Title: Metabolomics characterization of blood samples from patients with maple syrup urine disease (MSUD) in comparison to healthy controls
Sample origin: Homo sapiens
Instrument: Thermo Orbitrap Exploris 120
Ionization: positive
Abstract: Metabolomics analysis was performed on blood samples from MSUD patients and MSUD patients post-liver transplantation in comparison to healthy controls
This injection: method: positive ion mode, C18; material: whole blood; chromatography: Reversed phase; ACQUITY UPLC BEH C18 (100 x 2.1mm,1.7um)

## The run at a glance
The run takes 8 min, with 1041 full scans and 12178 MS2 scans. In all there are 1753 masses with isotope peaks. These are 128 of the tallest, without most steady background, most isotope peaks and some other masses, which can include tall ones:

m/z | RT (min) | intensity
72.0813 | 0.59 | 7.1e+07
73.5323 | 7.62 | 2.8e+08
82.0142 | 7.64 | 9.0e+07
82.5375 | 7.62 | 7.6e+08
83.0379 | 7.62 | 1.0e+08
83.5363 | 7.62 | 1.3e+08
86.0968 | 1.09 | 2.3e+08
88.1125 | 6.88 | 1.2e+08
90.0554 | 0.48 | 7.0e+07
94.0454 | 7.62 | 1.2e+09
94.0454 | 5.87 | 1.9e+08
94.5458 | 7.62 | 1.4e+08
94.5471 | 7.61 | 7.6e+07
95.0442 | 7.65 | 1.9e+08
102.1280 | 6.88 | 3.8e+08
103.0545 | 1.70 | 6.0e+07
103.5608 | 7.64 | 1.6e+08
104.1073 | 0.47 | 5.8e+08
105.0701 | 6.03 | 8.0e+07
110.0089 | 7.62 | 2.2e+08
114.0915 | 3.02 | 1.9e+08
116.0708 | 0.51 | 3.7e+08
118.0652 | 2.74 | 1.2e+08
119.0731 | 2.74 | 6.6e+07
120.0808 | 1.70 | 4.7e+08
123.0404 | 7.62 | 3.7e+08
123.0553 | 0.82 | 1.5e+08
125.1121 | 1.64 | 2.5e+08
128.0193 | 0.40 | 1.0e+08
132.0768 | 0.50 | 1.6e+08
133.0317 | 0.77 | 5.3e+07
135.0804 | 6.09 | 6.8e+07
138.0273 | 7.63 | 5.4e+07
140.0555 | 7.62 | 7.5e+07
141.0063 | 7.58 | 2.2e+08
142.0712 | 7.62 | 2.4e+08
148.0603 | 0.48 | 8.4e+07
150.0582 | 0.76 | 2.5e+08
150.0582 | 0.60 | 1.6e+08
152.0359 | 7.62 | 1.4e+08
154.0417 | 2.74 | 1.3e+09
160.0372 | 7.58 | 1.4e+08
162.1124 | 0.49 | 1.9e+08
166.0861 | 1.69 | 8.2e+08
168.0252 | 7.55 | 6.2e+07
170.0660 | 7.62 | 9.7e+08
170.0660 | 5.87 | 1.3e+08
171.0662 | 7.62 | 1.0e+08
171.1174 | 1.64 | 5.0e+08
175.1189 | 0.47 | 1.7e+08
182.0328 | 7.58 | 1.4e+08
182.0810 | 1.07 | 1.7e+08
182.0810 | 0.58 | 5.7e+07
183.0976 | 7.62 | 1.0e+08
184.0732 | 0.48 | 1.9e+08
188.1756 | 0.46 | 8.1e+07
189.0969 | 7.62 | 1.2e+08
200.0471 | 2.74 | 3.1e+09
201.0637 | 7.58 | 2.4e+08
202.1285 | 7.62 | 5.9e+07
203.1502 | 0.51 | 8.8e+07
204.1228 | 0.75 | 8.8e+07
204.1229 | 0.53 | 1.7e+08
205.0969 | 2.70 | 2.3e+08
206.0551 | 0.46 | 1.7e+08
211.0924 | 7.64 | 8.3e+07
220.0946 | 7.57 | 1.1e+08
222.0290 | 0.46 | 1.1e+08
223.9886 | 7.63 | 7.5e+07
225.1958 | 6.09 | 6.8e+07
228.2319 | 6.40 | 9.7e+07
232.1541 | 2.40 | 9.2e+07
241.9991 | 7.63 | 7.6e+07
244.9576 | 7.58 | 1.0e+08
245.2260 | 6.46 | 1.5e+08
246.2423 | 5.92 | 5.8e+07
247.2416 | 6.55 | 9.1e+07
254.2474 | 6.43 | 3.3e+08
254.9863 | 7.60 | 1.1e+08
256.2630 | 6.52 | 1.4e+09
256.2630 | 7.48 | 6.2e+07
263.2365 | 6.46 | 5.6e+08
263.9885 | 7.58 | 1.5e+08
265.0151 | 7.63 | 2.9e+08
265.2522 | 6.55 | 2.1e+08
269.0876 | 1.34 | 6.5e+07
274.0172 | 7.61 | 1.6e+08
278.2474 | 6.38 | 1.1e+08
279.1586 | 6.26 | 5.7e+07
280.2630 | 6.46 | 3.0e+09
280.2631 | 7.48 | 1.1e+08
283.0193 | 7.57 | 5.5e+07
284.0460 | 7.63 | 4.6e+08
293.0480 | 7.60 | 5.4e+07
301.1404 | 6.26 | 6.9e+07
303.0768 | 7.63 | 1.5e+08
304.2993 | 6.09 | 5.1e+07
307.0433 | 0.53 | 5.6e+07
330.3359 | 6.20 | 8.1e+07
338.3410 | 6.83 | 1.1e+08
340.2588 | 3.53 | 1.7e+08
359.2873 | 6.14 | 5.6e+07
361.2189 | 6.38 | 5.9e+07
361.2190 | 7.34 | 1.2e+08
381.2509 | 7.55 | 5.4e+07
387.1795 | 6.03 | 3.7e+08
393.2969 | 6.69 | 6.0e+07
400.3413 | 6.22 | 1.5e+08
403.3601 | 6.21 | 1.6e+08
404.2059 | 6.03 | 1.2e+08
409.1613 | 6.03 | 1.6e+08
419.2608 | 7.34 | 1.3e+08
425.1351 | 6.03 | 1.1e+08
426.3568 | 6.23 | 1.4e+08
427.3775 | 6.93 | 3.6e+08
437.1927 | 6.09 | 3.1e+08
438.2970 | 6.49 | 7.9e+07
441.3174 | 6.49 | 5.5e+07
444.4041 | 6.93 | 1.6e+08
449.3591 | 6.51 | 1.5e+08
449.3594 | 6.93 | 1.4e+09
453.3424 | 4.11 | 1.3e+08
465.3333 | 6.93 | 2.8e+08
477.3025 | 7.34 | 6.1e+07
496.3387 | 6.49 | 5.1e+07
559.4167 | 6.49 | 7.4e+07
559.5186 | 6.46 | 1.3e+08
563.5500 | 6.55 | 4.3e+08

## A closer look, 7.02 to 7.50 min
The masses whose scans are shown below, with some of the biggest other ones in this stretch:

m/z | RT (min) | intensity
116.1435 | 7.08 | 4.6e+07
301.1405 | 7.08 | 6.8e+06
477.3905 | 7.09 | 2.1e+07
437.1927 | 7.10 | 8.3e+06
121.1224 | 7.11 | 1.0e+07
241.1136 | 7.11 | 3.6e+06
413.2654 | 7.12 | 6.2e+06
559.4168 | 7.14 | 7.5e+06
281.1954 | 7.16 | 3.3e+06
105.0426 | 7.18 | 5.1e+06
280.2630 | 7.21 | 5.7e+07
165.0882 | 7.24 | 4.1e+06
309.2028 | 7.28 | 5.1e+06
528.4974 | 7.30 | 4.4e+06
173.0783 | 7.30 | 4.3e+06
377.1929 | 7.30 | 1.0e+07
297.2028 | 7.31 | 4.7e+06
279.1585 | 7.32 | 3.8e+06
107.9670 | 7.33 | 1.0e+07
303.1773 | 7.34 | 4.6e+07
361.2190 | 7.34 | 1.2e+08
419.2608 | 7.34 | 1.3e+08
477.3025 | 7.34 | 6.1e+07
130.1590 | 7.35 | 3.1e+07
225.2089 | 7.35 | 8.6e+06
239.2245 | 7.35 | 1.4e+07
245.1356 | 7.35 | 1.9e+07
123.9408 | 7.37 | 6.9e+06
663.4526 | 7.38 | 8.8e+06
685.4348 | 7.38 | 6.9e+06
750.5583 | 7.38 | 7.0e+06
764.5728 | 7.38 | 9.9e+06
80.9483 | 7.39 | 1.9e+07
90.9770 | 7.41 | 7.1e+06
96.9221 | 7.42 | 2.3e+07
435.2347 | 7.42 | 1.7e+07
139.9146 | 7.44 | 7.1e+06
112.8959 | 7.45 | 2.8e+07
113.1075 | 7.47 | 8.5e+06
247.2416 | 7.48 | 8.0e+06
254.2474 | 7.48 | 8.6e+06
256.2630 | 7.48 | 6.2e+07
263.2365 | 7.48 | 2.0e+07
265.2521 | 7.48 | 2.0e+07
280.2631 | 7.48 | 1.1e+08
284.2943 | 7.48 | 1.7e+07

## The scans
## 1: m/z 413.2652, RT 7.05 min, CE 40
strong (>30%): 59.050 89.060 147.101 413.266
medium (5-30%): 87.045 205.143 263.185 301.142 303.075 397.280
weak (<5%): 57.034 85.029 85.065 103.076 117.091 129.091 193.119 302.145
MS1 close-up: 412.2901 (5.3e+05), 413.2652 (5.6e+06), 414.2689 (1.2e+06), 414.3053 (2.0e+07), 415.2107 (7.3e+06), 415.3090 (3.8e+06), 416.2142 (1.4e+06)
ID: Candidate ion formulas, none certain: C19H42O7P+, score 0.56; C24H38NaO4+, score 0.19. If right, neutral C19H41O7P, [M+H]+. Under C19H42O7P+: fragments: 301.142 C11H26O7P+, 205.143 C10H21O4+, 147.101 C7H15O3+, 89.060 C4H9O2+, 87.045 C4H7O2+, 59.050 C3H7O+. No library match.

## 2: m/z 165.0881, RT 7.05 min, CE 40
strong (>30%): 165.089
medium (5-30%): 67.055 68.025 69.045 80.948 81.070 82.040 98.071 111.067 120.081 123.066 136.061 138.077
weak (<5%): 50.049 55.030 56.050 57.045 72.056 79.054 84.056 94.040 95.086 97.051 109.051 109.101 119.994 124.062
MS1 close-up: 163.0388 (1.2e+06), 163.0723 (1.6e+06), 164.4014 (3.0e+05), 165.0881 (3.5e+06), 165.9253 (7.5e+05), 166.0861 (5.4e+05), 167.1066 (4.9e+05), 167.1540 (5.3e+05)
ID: Tentative composition C6H9N6+. This spectrum alone may not be enough to confirm it.
Peaks:
  m/z 165.089 C6H9N6+ (precursor)
  m/z 138.077 C5H8N5+ (loss of HCN)
  m/z 136.061 C5H6N5+ (loss of CH3N)
  m/z 123.066 C5H7N4+ (loss of CH2N2)
  m/z 111.067 C4H7N4+ (loss of C2H2N2)
  m/z 109.051 C4H5N4+ (loss of C2H4N2)
  m/z 98.071 C4H8N3+ (loss of C2HN3)
  m/z 94.040 C4H4N3+ (loss of C2H5N3)
  m/z 84.056 C3H6N3+ (loss of C3H3N3)
  m/z 82.040 C3H4N3+ (loss of C3H5N3)
  m/z 69.045 C3H5N2+ (loss of C3H4N4)
  m/z 57.045 C2H5N2+
  m/z 56.050 C3H6N+
  m/z 55.030 C2H3N2+

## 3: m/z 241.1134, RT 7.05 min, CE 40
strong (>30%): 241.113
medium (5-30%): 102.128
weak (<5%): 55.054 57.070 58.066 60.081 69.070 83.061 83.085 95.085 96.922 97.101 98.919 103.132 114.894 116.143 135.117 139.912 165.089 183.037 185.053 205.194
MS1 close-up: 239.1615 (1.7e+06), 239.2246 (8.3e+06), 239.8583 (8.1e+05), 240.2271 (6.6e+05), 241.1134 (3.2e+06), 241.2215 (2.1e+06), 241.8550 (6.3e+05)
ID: By mass alone: 60.081 C3H10N+. No formula scored well. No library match.

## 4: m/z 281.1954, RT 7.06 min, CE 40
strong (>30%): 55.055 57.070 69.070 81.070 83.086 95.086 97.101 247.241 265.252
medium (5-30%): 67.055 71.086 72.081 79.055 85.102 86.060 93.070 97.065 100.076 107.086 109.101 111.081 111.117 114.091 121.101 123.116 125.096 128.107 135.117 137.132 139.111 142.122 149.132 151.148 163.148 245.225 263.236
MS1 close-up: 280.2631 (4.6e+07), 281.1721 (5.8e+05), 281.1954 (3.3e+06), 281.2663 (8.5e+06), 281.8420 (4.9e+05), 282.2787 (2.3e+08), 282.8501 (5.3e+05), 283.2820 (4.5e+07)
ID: Tentative composition C13H29O6+. The spectrum may be mixed.
Peaks:
  m/z 163.148 C12H19+
  m/z 151.148 C11H19+
  m/z 149.132 C11H17+
  m/z 139.111 C9H15O+
  m/z 137.132 C10H17+
  m/z 135.117 C10H15+
  m/z 125.096 C8H13O+
  m/z 123.116 C9H15+
  m/z 121.101 C9H13+
  m/z 111.117 C8H15+
  m/z 111.081 C7H11O+
  m/z 109.101 C8H13+
  m/z 107.086 C8H11+
  m/z 97.101 C7H13+
  m/z 97.065 C6H9O+
  m/z 95.086 C7H11+
  m/z 93.070 C7H9+
  m/z 85.102 C6H13+
  m/z 83.086 C6H11+
  m/z 81.070 C6H9+
  m/z 79.055 C6H7+
  m/z 71.086 C5H11+
  m/z 69.070 C5H9+
  m/z 67.055 C5H7+
  m/z 57.070 C4H9+
  m/z 55.055 C4H7+

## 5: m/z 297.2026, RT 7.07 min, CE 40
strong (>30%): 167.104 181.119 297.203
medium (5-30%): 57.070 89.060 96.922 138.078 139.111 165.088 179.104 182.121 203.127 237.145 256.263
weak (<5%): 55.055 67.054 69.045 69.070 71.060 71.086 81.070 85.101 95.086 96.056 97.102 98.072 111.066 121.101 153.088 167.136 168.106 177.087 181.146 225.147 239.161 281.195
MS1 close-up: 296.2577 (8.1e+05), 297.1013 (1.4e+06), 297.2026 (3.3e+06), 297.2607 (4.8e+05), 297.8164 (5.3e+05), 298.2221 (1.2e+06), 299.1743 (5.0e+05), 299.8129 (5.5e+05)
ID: By mass alone: 138.078 C5H8N5+, 89.060 C4H9O2+, 57.070 C4H9+. Candidate ion formulas, none certain: C13H25N6O2+, score 0.12. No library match.

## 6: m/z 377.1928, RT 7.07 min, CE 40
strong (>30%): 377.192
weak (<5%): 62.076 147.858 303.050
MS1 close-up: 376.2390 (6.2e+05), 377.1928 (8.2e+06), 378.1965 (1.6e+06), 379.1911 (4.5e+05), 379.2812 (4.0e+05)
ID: Ion formula C16H34KO7+; adduct and structure open. Another ion of the same compound would help confirm this.

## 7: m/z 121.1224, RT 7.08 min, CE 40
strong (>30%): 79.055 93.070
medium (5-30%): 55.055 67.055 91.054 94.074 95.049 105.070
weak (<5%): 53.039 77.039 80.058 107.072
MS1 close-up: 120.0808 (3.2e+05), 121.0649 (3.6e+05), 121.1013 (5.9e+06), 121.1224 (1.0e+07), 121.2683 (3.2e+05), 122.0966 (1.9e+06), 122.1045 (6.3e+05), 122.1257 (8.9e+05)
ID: No formula scored well. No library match.

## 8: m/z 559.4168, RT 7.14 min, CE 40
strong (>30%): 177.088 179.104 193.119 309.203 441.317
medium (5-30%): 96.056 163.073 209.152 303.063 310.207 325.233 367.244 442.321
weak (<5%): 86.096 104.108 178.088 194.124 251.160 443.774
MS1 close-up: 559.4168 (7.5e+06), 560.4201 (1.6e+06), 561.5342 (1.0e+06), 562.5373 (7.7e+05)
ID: No formula scored well. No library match.

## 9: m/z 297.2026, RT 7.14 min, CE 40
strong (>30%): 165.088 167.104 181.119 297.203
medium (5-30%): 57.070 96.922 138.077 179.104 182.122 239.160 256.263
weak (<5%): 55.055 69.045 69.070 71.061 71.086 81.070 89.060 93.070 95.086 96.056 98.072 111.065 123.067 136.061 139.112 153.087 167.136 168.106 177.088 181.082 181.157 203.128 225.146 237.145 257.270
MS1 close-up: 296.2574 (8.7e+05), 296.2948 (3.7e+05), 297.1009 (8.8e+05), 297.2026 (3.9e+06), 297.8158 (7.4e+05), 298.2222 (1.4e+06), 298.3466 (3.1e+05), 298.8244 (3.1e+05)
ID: By mass alone: 138.077 C5H8N5+, 57.070 C4H9+. Candidate ion formulas, none certain: C13H25N6O2+, score 0.18. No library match.

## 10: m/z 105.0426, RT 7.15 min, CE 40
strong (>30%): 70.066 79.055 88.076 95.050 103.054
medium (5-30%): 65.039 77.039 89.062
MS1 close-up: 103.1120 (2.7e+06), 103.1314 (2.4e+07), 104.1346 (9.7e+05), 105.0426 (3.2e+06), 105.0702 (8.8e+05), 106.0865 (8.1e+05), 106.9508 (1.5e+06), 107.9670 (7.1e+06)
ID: No formula scored well. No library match.

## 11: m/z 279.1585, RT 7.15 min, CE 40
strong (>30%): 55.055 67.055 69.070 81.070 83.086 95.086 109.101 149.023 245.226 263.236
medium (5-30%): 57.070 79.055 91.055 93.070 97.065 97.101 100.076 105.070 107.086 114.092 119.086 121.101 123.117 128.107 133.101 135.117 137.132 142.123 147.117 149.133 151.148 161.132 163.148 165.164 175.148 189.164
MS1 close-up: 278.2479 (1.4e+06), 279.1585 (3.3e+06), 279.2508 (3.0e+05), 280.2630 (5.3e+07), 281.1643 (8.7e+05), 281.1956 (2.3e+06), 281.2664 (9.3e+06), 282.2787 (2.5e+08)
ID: C16H23O4+; most likely C16H22O4 as [M+H]+. No structure assigned. Class: Benzene and substituted derivatives.
Peaks:
  m/z 189.164 C14H21+ (loss of C2H2O4)
  m/z 175.148 C13H19+
  m/z 165.164 C12H21+
  m/z 163.148 C12H19+
  m/z 161.132 C12H17+
  m/z 151.148 C11H19+
  m/z 149.133 C11H17+
  m/z 149.023 C8H5O3+
  m/z 147.117 C11H15+
  m/z 137.132 C10H17+
  m/z 135.117 C10H15+
  m/z 133.101 C10H13+
  m/z 123.117 C9H15+
  m/z 121.101 C9H13+
  m/z 119.086 C9H11+
  m/z 109.101 C8H13+
  m/z 107.086 C8H11+
  m/z 105.070 C8H9+
  m/z 97.101 C7H13+
  m/z 97.065 C6H9O+
  m/z 95.086 C7H11+
  m/z 93.070 C7H9+
  m/z 91.055 C7H7+
  m/z 83.086 C6H11+
  m/z 81.070 C6H9+
  m/z 79.055 C6H7+
  m/z 69.070 C5H9+
  m/z 67.055 C5H7+
  m/z 57.070 C4H9+
  m/z 55.055 C4H7+

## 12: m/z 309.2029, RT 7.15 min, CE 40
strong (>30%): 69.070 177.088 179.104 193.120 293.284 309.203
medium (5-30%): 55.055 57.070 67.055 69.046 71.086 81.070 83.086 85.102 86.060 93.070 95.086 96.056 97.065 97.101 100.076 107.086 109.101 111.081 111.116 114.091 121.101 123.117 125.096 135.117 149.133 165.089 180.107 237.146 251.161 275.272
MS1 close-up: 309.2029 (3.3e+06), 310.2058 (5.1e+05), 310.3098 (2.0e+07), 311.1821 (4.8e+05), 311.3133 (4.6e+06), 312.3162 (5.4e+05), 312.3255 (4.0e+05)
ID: By mass alone: 125.096 C8H13O+, 123.117 C9H15+, 114.091 C6H12NO+, 111.116 C8H15+, 109.101 C8H13+, 107.086 C8H11+, 100.076 C5H10NO+, 97.101 C7H13+, 97.065 C6H9O+, 96.056 C4H6N3+, 95.086 C7H11+, 93.070 C7H9+, 86.060 C4H8NO+, 83.086 C6H11+, 81.070 C6H9+, 71.086 C5H11+, 69.070 C5H9+, 57.070 C4H9+, 55.055 C4H7+. Candidate ion formulas, none certain: C14H25N6O2+, score 0.39. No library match.

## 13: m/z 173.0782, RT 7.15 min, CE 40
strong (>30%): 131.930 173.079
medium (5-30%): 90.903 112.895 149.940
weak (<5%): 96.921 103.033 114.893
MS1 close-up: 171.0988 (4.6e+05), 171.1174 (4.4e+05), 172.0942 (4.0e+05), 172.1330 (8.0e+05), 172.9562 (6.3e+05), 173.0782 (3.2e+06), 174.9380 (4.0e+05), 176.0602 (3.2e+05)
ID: Reads as inorganic or metal-containing ion.

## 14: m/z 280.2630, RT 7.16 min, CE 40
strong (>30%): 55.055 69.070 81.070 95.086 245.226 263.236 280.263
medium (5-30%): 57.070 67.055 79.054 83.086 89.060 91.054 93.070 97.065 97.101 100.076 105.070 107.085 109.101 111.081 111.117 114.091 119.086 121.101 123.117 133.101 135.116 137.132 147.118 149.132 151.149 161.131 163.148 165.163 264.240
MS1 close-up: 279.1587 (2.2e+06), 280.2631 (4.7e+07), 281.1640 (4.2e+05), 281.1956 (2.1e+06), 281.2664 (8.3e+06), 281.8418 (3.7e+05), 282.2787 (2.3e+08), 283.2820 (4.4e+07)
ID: A weak lead: FA 18:2 amide, C18H33NO, [M+H]+.
Peaks:
  m/z 280.263 C18H34NO+ (precursor)
  m/z 263.236 C18H31O+ (loss of NH3)
  m/z 165.163 C12H21+
  m/z 163.148 C12H19+
  m/z 151.149 C11H19+
  m/z 149.132 C11H17+
  m/z 137.132 C10H17+
  m/z 135.116 C10H15+
  m/z 133.101 C10H13+
  m/z 123.117 C9H15+
  m/z 121.101 C9H13+
  m/z 119.086 C9H11+
  m/z 114.091 C6H12NO+
  m/z 111.117 C8H15+
  m/z 111.081 C7H11O+
  m/z 109.101 C8H13+
  m/z 107.085 C8H11+
  m/z 105.070 C8H9+
  m/z 100.076 C5H10NO+
  m/z 97.101 C7H13+
  m/z 97.065 C6H9O+
  m/z 95.086 C7H11+
  m/z 93.070 C7H9+
  m/z 91.054 C7H7+
  m/z 83.086 C6H11+
  m/z 81.070 C6H9+
  m/z 79.054 C6H7+
  m/z 69.070 C5H9+
  m/z 67.055 C5H7+
  m/z 57.070 C4H9+
  m/z 55.055 C4H7+

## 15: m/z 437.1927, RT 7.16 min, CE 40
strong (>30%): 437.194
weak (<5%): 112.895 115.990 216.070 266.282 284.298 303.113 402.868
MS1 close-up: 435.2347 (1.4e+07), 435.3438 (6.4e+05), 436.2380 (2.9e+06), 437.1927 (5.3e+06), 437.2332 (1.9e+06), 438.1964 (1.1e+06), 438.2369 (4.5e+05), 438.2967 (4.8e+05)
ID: Tentative composition C24H30NaO6+. Another ion of the same compound would help confirm this.

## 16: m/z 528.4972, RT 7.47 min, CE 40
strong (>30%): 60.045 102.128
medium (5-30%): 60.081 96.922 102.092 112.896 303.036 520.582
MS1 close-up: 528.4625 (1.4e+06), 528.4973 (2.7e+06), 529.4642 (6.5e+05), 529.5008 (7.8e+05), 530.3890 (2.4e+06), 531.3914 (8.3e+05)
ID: The ion is best explained as C32H66NO4+.

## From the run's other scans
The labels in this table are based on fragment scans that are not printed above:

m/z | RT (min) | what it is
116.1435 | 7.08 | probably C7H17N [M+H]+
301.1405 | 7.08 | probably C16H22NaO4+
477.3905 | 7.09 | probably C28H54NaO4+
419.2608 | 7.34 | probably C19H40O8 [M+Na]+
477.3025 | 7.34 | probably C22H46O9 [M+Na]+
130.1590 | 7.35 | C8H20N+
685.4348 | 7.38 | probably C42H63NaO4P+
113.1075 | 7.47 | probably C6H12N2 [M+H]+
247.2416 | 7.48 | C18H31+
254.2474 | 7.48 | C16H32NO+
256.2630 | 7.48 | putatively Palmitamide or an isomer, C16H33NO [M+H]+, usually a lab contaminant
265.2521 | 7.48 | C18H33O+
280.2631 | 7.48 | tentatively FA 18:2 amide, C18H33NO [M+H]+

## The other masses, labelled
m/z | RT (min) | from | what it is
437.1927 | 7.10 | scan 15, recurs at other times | tentatively C24H30NaO6+ (perhaps background, or a peak's tail)
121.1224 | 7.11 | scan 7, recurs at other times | unknown (perhaps background, or a peak's tail)
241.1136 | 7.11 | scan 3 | unknown
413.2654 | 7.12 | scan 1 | unknown
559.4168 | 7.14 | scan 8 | unknown
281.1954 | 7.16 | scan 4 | tentatively C13H29O6+ (the spectrum may be mixed)
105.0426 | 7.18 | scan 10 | unknown
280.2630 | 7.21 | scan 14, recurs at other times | tentatively FA 18:2 amide, C18H33NO [M+H]+ (perhaps background, or a peak's tail)
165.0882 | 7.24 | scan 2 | tentatively C6H9N6+
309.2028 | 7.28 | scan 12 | unknown
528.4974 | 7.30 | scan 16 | C32H66NO4+
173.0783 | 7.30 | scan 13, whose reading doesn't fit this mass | unknown
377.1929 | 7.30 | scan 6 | probably C16H34KO7+
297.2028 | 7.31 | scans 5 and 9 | unknown
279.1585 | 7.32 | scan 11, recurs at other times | probably C16H22O4 [M+H]+ (perhaps background, or a peak's tail)
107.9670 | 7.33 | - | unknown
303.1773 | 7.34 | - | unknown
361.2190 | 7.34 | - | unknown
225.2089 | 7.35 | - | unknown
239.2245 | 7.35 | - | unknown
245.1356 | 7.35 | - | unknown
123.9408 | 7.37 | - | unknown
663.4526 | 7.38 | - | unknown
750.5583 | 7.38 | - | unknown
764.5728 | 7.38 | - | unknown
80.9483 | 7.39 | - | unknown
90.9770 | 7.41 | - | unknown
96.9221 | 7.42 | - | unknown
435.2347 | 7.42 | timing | probably [M+K]+ of the molecule that gives 419.2608 (C19H40O8)
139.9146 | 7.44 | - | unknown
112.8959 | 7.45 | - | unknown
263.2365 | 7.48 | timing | probably [M+H-NH3]+ of the molecule that gives 280.2631 (tentatively FA 18:2 amide)
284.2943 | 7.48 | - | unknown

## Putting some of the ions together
- At 7.34 min, 2 masses probably come from one molecule, C19H40O8: 419.2608 [M+Na]+ and 435.2347 [M+K]+.
- At 7.48 min, 2 masses probably come from one molecule, tentatively FA 18:2 amide (C18H33NO): 280.2631 [M+H]+ and 263.2365 [M+H-NH3]+.